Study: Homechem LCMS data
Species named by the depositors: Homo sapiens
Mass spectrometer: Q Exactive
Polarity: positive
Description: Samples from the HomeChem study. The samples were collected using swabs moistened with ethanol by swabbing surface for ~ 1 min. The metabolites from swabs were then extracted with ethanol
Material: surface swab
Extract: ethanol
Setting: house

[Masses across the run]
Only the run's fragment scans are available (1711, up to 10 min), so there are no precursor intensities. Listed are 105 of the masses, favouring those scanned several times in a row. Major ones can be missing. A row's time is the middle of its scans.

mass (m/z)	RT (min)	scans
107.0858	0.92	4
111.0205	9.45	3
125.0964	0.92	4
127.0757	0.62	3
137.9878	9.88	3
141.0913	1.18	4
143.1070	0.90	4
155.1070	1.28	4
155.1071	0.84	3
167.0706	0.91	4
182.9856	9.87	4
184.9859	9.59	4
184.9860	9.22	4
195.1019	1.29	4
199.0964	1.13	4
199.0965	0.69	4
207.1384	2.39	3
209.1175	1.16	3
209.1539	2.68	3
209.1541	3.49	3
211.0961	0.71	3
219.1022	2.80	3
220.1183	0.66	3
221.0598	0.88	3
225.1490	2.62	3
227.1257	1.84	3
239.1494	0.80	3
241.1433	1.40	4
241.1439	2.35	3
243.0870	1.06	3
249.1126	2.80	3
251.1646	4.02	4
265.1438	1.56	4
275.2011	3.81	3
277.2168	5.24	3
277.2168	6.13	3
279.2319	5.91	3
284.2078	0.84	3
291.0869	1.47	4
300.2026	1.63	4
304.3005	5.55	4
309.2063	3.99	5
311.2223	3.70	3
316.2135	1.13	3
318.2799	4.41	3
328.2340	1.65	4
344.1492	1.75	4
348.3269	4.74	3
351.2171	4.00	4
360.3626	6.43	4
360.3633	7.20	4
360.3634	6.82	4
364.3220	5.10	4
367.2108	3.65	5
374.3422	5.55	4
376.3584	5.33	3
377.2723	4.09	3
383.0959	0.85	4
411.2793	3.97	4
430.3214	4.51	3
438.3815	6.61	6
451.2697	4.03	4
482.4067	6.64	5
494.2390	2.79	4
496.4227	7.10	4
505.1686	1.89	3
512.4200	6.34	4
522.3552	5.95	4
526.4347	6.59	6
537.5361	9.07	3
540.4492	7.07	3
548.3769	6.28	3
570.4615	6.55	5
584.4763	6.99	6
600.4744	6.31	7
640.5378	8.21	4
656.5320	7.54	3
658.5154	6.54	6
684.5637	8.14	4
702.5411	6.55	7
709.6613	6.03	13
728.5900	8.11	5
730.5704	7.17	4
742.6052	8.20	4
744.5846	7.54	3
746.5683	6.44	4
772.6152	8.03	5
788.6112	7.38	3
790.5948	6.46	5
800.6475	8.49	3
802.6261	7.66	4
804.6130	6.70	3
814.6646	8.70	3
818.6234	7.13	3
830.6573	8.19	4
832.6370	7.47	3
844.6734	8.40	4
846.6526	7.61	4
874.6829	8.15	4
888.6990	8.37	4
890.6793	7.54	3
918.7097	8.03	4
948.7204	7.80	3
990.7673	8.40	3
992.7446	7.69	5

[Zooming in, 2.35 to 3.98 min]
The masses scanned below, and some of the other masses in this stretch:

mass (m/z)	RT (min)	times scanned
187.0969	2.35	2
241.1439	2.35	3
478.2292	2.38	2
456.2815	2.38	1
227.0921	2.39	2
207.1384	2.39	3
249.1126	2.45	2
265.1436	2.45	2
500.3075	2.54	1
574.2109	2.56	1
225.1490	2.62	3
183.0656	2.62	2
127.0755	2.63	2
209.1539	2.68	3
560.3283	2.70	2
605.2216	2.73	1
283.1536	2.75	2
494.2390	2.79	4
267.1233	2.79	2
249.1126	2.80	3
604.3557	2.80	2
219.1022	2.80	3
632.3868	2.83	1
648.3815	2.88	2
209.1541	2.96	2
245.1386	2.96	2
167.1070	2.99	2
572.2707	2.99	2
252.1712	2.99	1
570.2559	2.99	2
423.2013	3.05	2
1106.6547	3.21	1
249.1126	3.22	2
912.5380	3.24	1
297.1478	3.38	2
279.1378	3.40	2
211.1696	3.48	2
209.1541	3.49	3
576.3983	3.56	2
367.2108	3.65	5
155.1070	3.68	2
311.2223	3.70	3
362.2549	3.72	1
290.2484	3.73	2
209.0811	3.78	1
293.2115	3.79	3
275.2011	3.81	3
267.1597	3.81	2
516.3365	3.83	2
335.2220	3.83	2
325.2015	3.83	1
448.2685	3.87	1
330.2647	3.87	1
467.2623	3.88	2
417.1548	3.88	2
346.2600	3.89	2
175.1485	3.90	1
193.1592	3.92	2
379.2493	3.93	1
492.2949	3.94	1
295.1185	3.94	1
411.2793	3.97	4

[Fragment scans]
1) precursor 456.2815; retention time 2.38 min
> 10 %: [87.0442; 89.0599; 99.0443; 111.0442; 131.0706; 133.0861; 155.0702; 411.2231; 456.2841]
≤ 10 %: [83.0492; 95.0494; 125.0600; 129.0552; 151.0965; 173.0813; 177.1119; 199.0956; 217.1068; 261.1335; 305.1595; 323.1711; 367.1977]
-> Precursor loses C2H7N to 411.2231. Tentative formulas, best first: C20H42NO10+ 0.80. Assuming C20H42NO10+: assigned ions: 411.2231 C18H35O10+, 367.1977 C16H31O9+, 323.1711 C14H27O8+, 173.0813 C8H13O4+, 155.0702 C8H11O3+, 151.0965 C6H15O4+, 133.0861 C6H13O3+, 131.0706 C6H11O3+, 125.0600 C7H9O2+, 111.0442 C6H7O2+, 99.0443 C5H7O2+, 95.0494 C6H7O+, 89.0599 C4H9O2+, 87.0442 C4H7O2+, 83.0492 C5H7O+.

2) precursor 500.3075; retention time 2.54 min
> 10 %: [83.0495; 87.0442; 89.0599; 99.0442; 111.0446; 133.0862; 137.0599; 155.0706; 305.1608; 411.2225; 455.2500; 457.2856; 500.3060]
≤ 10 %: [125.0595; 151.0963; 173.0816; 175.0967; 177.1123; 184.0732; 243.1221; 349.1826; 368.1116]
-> Tentative composition C22H46NO11+.
Structure candidates for C22H42O11 [M+NH4]+, most likely first: CCOCCOCCOCCOC1COC2C(OCCOCCOCCOCCO)COC12 (in silico), p=0.12; not listed, p=0.88
Peak formulas, by exact mass: 83.0495 C5H7O+; 87.0442 C4H7O2+; 89.0599 C4H9O2+; 99.0442 C5H7O2+; 111.0446 C6H7O2+; 125.0595 C7H9O2+; 133.0862 C6H13O3+; 137.0599 C8H9O2+; 151.0963 C6H15O4+; 155.0706 C8H11O3+; 173.0816 C8H13O4+; 175.0967 C8H15O4+; 177.1123 C8H17O4+; 411.2225 C18H35O10+ (C4H11NO lost); 455.2500 C20H39O11+ (C2H7N lost); 500.3060 C22H46NO11+ precursor

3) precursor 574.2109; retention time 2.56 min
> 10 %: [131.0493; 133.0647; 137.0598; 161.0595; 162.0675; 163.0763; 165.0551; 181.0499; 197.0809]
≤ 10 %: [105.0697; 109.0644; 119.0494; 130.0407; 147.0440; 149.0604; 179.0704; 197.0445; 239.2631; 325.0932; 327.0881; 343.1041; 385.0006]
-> By mass alone: 130.0407 C7H4N3+, 105.0697 C8H9+.

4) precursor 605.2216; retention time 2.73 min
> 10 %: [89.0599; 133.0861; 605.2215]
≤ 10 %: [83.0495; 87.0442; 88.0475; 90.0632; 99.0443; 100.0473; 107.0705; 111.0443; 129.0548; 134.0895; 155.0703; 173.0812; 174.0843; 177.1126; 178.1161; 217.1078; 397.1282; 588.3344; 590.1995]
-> Likely Lyoniresinol 9'-glucoside, COc1cc(C2c3c(cc(OC)c(O)c3OC)CC(CO)C2COC2OC(CO)C(O)C(O)C2O)cc(OC)c1O or a close isomer (C28H38O13, [M+Na]+). This ion alone may not settle the call.
Peak formulas, by exact mass: 83.0495 C5H7O+; 87.0442 C4H7O2+; 89.0599 C4H9O2+; 99.0443 C5H7O2+; 107.0705 C4H11O3+; 111.0443 C6H7O2+; 129.0548 C6H9O3+; 133.0861 C6H13O3+; 155.0703 C8H11O3+; 173.0812 C8H13O4+; 177.1126 C8H17O4+; 605.2215 C28H38NaO13+ precursor

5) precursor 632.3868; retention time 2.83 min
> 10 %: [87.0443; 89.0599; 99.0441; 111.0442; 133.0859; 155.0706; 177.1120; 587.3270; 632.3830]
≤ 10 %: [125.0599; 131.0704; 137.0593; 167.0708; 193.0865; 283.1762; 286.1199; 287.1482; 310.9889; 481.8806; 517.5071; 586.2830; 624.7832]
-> Tentative composition C28H58NO14+.
Peak formulas, by exact mass: 87.0443 C4H7O2+; 89.0599 C4H9O2+; 99.0441 C5H7O2+; 111.0442 C6H7O2+; 125.0599 C7H9O2+; 131.0704 C6H11O3+; 133.0859 C6H13O3+; 137.0593 C8H9O2+; 155.0706 C8H11O3+; 167.0708 C9H11O3+; 177.1120 C8H17O4+; 193.0865 C11H13O3+; 283.1762 C12H27O7+; 587.3270 C26H51O14+ (C2H7N lost); 632.3830 C28H58NO14+ precursor

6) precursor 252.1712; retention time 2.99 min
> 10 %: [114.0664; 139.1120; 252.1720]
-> Tentative composition C13H22N3O2+. This ion alone may not settle the call.
Peak formulas, by exact mass: 114.0664 C4H8N3O+; 139.1120 C9H15O+; 252.1720 C13H22N3O2+ precursor

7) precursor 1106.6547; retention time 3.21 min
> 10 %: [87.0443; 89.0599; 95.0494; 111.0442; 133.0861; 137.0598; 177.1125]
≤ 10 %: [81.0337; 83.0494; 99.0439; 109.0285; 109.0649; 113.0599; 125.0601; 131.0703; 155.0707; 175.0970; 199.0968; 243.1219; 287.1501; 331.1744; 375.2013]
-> Ion C48H100NO26+, likely [2M+NH4]+ of C24H48O13; structure open. This ion alone may not settle the call.
Peak formulas, by exact mass: 87.0443 C4H7O2+; 89.0599 C4H9O2+; 95.0494 C6H7O+; 99.0439 C5H7O2+; 111.0442 C6H7O2+; 113.0599 C6H9O2+; 131.0703 C6H11O3+; 133.0861 C6H13O3+; 137.0598 C8H9O2+; 155.0707 C8H11O3+; 177.1125 C8H17O4+; 287.1501 C14H23O6+; 375.2013 C18H31O8+

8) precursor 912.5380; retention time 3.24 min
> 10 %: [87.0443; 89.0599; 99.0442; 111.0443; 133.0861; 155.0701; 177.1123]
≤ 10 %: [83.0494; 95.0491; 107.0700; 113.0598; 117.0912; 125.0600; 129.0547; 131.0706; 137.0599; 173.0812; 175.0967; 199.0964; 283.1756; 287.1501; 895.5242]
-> By mass alone: 155.0701 C8H11O3+, 133.0861 C6H13O3+, 111.0443 C6H7O2+, 99.0442 C5H7O2+, 89.0599 C4H9O2+, 87.0443 C4H7O2+, 83.0494 C5H7O+. Often a marker: 133.0861 (polyethylene glycol unit), 89.0599 (polyethylene glycol unit); isomers are possible.

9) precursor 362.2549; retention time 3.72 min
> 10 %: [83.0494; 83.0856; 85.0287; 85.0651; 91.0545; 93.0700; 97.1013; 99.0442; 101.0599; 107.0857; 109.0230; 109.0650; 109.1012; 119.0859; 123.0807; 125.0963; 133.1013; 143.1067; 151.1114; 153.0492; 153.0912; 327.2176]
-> Ion C18H36NO6+, likely [M+NH4]+ of C18H32O6; structure open.
Peak formulas, by exact mass: 83.0494 C5H7O+; 83.0856 C6H11+; 85.0287 C4H5O2+; 85.0651 C5H9O+; 91.0545 C7H7+; 93.0700 C7H9+; 97.1013 C7H13+; 99.0442 C5H7O2+; 101.0599 C5H9O2+; 107.0857 C8H11+; 109.0650 C7H9O+; 109.1012 C8H13+; 119.0859 C9H11+; 123.0807 C8H11O+; 125.0963 C8H13O+; 133.1013 C10H13+; 143.1067 C8H15O2+; 151.1114 C10H15O+; 153.0912 C9H13O2+; 327.2176 C18H31O5+ (H2O + NH3 lost)

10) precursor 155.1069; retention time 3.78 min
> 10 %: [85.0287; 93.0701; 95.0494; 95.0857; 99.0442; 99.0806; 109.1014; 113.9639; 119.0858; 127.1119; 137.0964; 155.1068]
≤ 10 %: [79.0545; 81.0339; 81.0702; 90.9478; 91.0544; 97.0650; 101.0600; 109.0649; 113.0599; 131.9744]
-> Composition C9H15O2+; not identified further.
Peak formulas, by exact mass: 81.0339 C5H5O+ (C4H10O lost); 81.0702 C6H9+ (C3H6O2 lost); 85.0287 C4H5O2+ (C5H10 lost); 91.0544 C7H7+; 93.0701 C7H9+ (C2H6O2 lost); 95.0494 C6H7O+ (C3H8O lost); 95.0857 C7H11+ (C2H4O2 lost); 97.0650 C6H9O+ (C3H6O lost); 99.0442 C5H7O2+ (C4H8 lost); 99.0806 C6H11O+ (C3H4O lost); 109.0649 C7H9O+ (C2H6O lost); 109.1014 C8H13+ (CH2O2 lost); 113.0599 C6H9O2+ (C3H6 lost); 119.0858 C9H11+ (2 H2O lost); 127.1119 C8H15O+ (CO lost); 137.0964 C9H13O+ (H2O lost); 155.1068 C9H15O2+ precursor

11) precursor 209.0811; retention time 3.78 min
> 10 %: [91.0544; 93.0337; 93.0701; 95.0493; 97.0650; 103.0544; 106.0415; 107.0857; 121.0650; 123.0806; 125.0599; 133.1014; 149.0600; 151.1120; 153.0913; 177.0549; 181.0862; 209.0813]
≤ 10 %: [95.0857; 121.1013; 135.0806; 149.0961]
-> Composition C11H13O4+; not identified further.
Peak formulas, by exact mass: 91.0544 C7H7+; 93.0337 C6H5O+; 93.0701 C7H9+; 95.0493 C6H7O+; 95.0857 C7H11+; 97.0650 C6H9O+; 103.0544 C8H7+; 106.0415 C7H6O+•; 107.0857 C8H11+; 121.0650 C8H9O+ (C3H4O3 lost); 121.1013 C9H13+ (C2O4 lost); 123.0806 C8H11O+ (C3H2O3 lost); 125.0599 C7H9O2+ (C4H4O2 lost); 135.0806 C9H11O+ (C2H2O3 lost); 149.0600 C9H9O2+ (C2H4O2 lost); 153.0913 C9H13O2+ (C2O2 lost); 177.0549 C10H9O3+ (CH4O lost); 181.0862 C10H13O3+ (CO lost); 209.0813 C11H13O4+ precursor

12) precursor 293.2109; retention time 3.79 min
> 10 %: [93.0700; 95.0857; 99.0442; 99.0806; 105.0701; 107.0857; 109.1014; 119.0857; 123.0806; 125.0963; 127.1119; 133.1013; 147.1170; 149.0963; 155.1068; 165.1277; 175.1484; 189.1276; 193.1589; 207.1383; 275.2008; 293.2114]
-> Composition C18H29O3+; not identified further.
Peak formulas, by exact mass: 93.0700 C7H9+; 95.0857 C7H11+; 99.0442 C5H7O2+; 99.0806 C6H11O+; 105.0701 C8H9+; 107.0857 C8H11+; 109.1014 C8H13+; 119.0857 C9H11+; 123.0806 C8H11O+; 125.0963 C8H13O+; 127.1119 C8H15O+; 133.1013 C10H13+; 147.1170 C11H15+; 149.0963 C10H13O+; 155.1068 C9H15O2+; 165.1277 C11H17O+; 175.1484 C13H19+; 189.1276 C13H17O+; 193.1589 C13H21O+; 207.1383 C13H19O2+ (C5H10O lost); 275.2008 C18H27O2+ (H2O lost); 293.2114 C18H29O3+ precursor

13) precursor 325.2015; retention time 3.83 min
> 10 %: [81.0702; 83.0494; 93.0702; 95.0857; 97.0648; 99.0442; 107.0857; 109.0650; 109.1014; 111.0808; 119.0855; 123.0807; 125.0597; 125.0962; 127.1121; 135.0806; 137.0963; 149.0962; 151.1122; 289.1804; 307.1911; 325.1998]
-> Ion C18H29O5+, likely [M+H]+ of C18H28O5; structure open.
Peak formulas, by exact mass: 81.0702 C6H9+; 83.0494 C5H7O+; 93.0702 C7H9+; 95.0857 C7H11+; 97.0648 C6H9O+; 99.0442 C5H7O2+; 107.0857 C8H11+; 109.0650 C7H9O+; 109.1014 C8H13+; 111.0808 C7H11O+; 119.0855 C9H11+; 123.0807 C8H11O+; 125.0597 C7H9O2+; 125.0962 C8H13O+; 127.1121 C8H15O+; 135.0806 C9H11O+; 137.0963 C9H13O+; 149.0962 C10H13O+; 151.1122 C10H15O+; 289.1804 C18H25O3+ (2 H2O lost); 307.1911 C18H27O4+ (H2O lost); 325.1998 C18H29O5+ precursor

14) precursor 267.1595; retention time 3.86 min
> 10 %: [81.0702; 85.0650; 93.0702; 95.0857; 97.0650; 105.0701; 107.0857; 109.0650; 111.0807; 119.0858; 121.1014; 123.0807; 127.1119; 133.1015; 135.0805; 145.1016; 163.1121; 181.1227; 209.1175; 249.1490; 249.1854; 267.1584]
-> Composition C15H23O4+; not identified further.
Peak formulas, by exact mass: 81.0702 C6H9+; 85.0650 C5H9O+; 93.0702 C7H9+; 95.0857 C7H11+; 97.0650 C6H9O+; 105.0701 C8H9+; 107.0857 C8H11+; 109.0650 C7H9O+; 111.0807 C7H11O+; 119.0858 C9H11+; 121.1014 C9H13+; 123.0807 C8H11O+; 127.1119 C8H15O+; 133.1015 C10H13+; 135.0805 C9H11O+; 145.1016 C11H13+; 163.1121 C11H15O+; 181.1227 C11H17O2+ (C4H6O2 lost); 209.1175 C12H17O3+ (C3H6O lost); 249.1490 C15H21O3+ (H2O lost); 267.1584 C15H23O4+ precursor

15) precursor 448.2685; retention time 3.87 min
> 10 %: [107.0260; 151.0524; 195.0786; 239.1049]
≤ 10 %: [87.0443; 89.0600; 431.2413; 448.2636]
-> Tentative formulas, best first: C18H43NO9P+ 0.11.

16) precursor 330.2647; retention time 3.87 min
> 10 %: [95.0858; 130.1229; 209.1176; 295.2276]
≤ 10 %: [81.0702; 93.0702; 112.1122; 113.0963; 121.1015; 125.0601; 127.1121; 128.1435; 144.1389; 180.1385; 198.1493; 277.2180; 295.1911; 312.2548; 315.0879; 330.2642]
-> Composition C18H36NO4+; not identified further.
Peak formulas, by exact mass: 95.0858 C7H11+; 128.1435 C8H18N+; 130.1229 C7H16NO+; 295.2276 C18H31O3+ (H2O + NH3 lost); 312.2548 C18H34NO3+ (H2O lost); 330.2642 C18H36NO4+ precursor

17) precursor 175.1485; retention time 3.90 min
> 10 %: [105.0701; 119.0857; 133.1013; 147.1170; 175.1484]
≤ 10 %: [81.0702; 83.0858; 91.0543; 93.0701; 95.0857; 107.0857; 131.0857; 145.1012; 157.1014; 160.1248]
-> Composition C13H19+; not identified further.
Peak formulas, by exact mass: 81.0702 C6H9+ (C7H10 lost); 91.0543 C7H7+ (C6H12 lost); 93.0701 C7H9+ (C6H10 lost); 95.0857 C7H11+ (C6H8 lost); 105.0701 C8H9+ (C5H10 lost); 107.0857 C8H11+ (C5H8 lost); 119.0857 C9H11+ (C4H8 lost); 133.1013 C10H13+ (C3H6 lost); 147.1170 C11H15+ (C2H4 lost); 175.1484 C13H19+ precursor

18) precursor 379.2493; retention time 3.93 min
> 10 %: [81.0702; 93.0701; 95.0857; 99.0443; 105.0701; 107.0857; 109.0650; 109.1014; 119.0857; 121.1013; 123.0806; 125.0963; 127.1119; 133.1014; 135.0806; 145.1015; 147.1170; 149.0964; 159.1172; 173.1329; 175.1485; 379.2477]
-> Ion C22H35O5+, likely [M+H]+ of C22H34O5; structure open.
Peak formulas, by exact mass: 81.0702 C6H9+; 93.0701 C7H9+; 95.0857 C7H11+; 99.0443 C5H7O2+; 105.0701 C8H9+; 107.0857 C8H11+; 109.0650 C7H9O+; 109.1014 C8H13+; 119.0857 C9H11+; 121.1013 C9H13+; 123.0806 C8H11O+; 125.0963 C8H13O+; 127.1119 C8H15O+; 133.1014 C10H13+; 135.0806 C9H11O+; 145.1015 C11H13+; 147.1170 C11H15+; 149.0964 C10H13O+; 159.1172 C12H15+; 173.1329 C13H17+; 175.1485 C13H19+; 379.2477 C22H35O5+ precursor

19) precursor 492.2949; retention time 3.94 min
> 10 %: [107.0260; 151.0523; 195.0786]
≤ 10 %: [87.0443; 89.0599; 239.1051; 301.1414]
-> Tentative formulas, best first: C20H47NO10P+ 0.11.

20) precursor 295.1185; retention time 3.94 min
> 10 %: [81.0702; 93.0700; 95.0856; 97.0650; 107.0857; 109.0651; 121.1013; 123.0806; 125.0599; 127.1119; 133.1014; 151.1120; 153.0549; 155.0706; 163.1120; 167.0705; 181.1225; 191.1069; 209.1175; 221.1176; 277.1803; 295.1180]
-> Tentative composition C15H19O6+.
Structure candidates for C15H18O6 [M+H]+, most likely first: Tutin, C=C(C)C1C2OC(=O)C1C1(O)C3OC3C3(CO3)C1(C)C2O, p=0.12; Corianin, C=C(C)C1C2OC(=O)C1C1(O)C3OC3C3(O)COC2C31C, p=0.04; not listed, p=0.84
Peak formulas, by exact mass: 81.0702 C6H9+; 93.0700 C7H9+; 95.0856 C7H11+; 97.0650 C6H9O+; 107.0857 C8H11+; 109.0651 C7H9O+; 121.1013 C9H13+; 123.0806 C8H11O+; 125.0599 C7H9O2+; 127.1119 C8H15O+; 133.1014 C10H13+; 151.1120 C10H15O+; 153.0549 C8H9O3+; 155.0706 C8H11O3+; 163.1120 C11H15O+; 167.0705 C9H11O3+; 181.1225 C11H17O2+; 191.1069 C12H15O2+; 209.1175 C12H17O3+ (C3H2O3 lost); 221.1176 C13H17O3+ (C2H2O3 lost); 295.1180 C15H19O6+ precursor

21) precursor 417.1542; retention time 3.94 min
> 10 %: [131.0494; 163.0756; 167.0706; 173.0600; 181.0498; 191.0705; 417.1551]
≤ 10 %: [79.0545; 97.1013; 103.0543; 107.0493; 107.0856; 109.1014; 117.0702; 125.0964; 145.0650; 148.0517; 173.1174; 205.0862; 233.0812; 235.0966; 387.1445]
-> Composition C22H25O8+; not identified further.
Peak formulas, by exact mass: 97.1013 C7H13+; 103.0543 C8H7+; 107.0493 C7H7O+; 107.0856 C8H11+; 109.1014 C8H13+; 125.0964 C8H13O+; 131.0494 C9H7O+; 145.0650 C10H9O+; 163.0756 C10H11O2+; 167.0706 C9H11O3+; 173.0600 C11H9O2+; 173.1174 C9H17O3+; 181.0498 C9H9O4+; 191.0705 C11H11O3+; 205.0862 C12H13O3+; 233.0812 C13H13O4+; 235.0966 C13H15O4+; 387.1445 C21H23O7+ (CH2O lost); 417.1551 C22H25O8+ precursor

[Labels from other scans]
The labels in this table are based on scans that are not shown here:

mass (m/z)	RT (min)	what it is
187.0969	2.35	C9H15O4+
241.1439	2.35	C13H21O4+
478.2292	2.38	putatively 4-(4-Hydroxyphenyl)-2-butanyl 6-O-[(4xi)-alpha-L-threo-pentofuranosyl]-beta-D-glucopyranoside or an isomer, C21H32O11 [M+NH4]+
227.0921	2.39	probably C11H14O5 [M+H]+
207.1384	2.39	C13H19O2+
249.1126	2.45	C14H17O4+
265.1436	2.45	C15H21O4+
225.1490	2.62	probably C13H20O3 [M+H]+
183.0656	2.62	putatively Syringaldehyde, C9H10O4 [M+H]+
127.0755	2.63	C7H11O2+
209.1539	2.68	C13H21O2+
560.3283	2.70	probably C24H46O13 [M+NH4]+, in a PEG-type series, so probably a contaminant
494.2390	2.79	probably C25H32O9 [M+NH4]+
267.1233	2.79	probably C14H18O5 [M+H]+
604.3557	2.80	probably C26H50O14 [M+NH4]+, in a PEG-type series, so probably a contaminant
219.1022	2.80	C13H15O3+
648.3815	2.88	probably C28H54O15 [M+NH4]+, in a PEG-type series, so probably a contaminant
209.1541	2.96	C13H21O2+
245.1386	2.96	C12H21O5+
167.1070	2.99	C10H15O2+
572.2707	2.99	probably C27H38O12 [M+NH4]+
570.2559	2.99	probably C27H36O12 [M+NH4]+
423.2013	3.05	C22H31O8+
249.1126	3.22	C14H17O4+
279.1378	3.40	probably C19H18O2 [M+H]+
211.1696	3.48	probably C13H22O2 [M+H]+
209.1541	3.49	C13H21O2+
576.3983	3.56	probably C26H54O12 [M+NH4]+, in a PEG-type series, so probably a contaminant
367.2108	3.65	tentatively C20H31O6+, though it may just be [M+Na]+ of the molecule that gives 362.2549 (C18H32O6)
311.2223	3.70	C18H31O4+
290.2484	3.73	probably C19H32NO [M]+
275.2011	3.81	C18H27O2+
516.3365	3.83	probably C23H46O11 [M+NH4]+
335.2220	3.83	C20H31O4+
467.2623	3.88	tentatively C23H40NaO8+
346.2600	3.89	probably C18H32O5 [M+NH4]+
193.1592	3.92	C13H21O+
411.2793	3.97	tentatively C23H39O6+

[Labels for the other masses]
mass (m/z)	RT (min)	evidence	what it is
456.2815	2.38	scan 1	no label
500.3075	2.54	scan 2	tentatively C22H46NO11+
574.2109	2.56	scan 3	no label
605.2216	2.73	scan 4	likely Lyoniresinol 9'-glucoside or an isomer, C28H38O13 [M+Na]+
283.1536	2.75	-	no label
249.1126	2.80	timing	probably [M+H-H2O]+ of the molecule that gives 267.1233 (C14H18O5)
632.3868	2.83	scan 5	tentatively C28H58NO14+
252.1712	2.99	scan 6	tentatively C13H22N3O2+
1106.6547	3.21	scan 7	probably C24H48O13 [2M+NH4]+
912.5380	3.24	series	likely a PEG-type polymer or detergent, one of a series with steps of C2H4O
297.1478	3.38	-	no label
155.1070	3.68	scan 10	C9H15O2+
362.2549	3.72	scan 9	probably C18H32O6 [M+NH4]+
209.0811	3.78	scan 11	C11H13O4+
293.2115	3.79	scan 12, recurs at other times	C18H29O3+ (perhaps background, or a peak's tail)
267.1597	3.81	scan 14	C15H23O4+
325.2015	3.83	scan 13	probably C18H28O5 [M+H]+
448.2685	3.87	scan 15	no label
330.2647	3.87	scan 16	C18H36NO4+
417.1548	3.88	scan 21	C22H25O8+
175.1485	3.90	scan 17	C13H19+
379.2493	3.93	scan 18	probably C22H34O5 [M+H]+
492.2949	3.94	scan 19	no label
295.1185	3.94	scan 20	tentatively C15H19O6+

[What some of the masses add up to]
- At 2.79 min, 2 masses probably come from one molecule, C14H18O5: 267.1233 [M+H]+ and 249.1126 [M+H-H2O]+.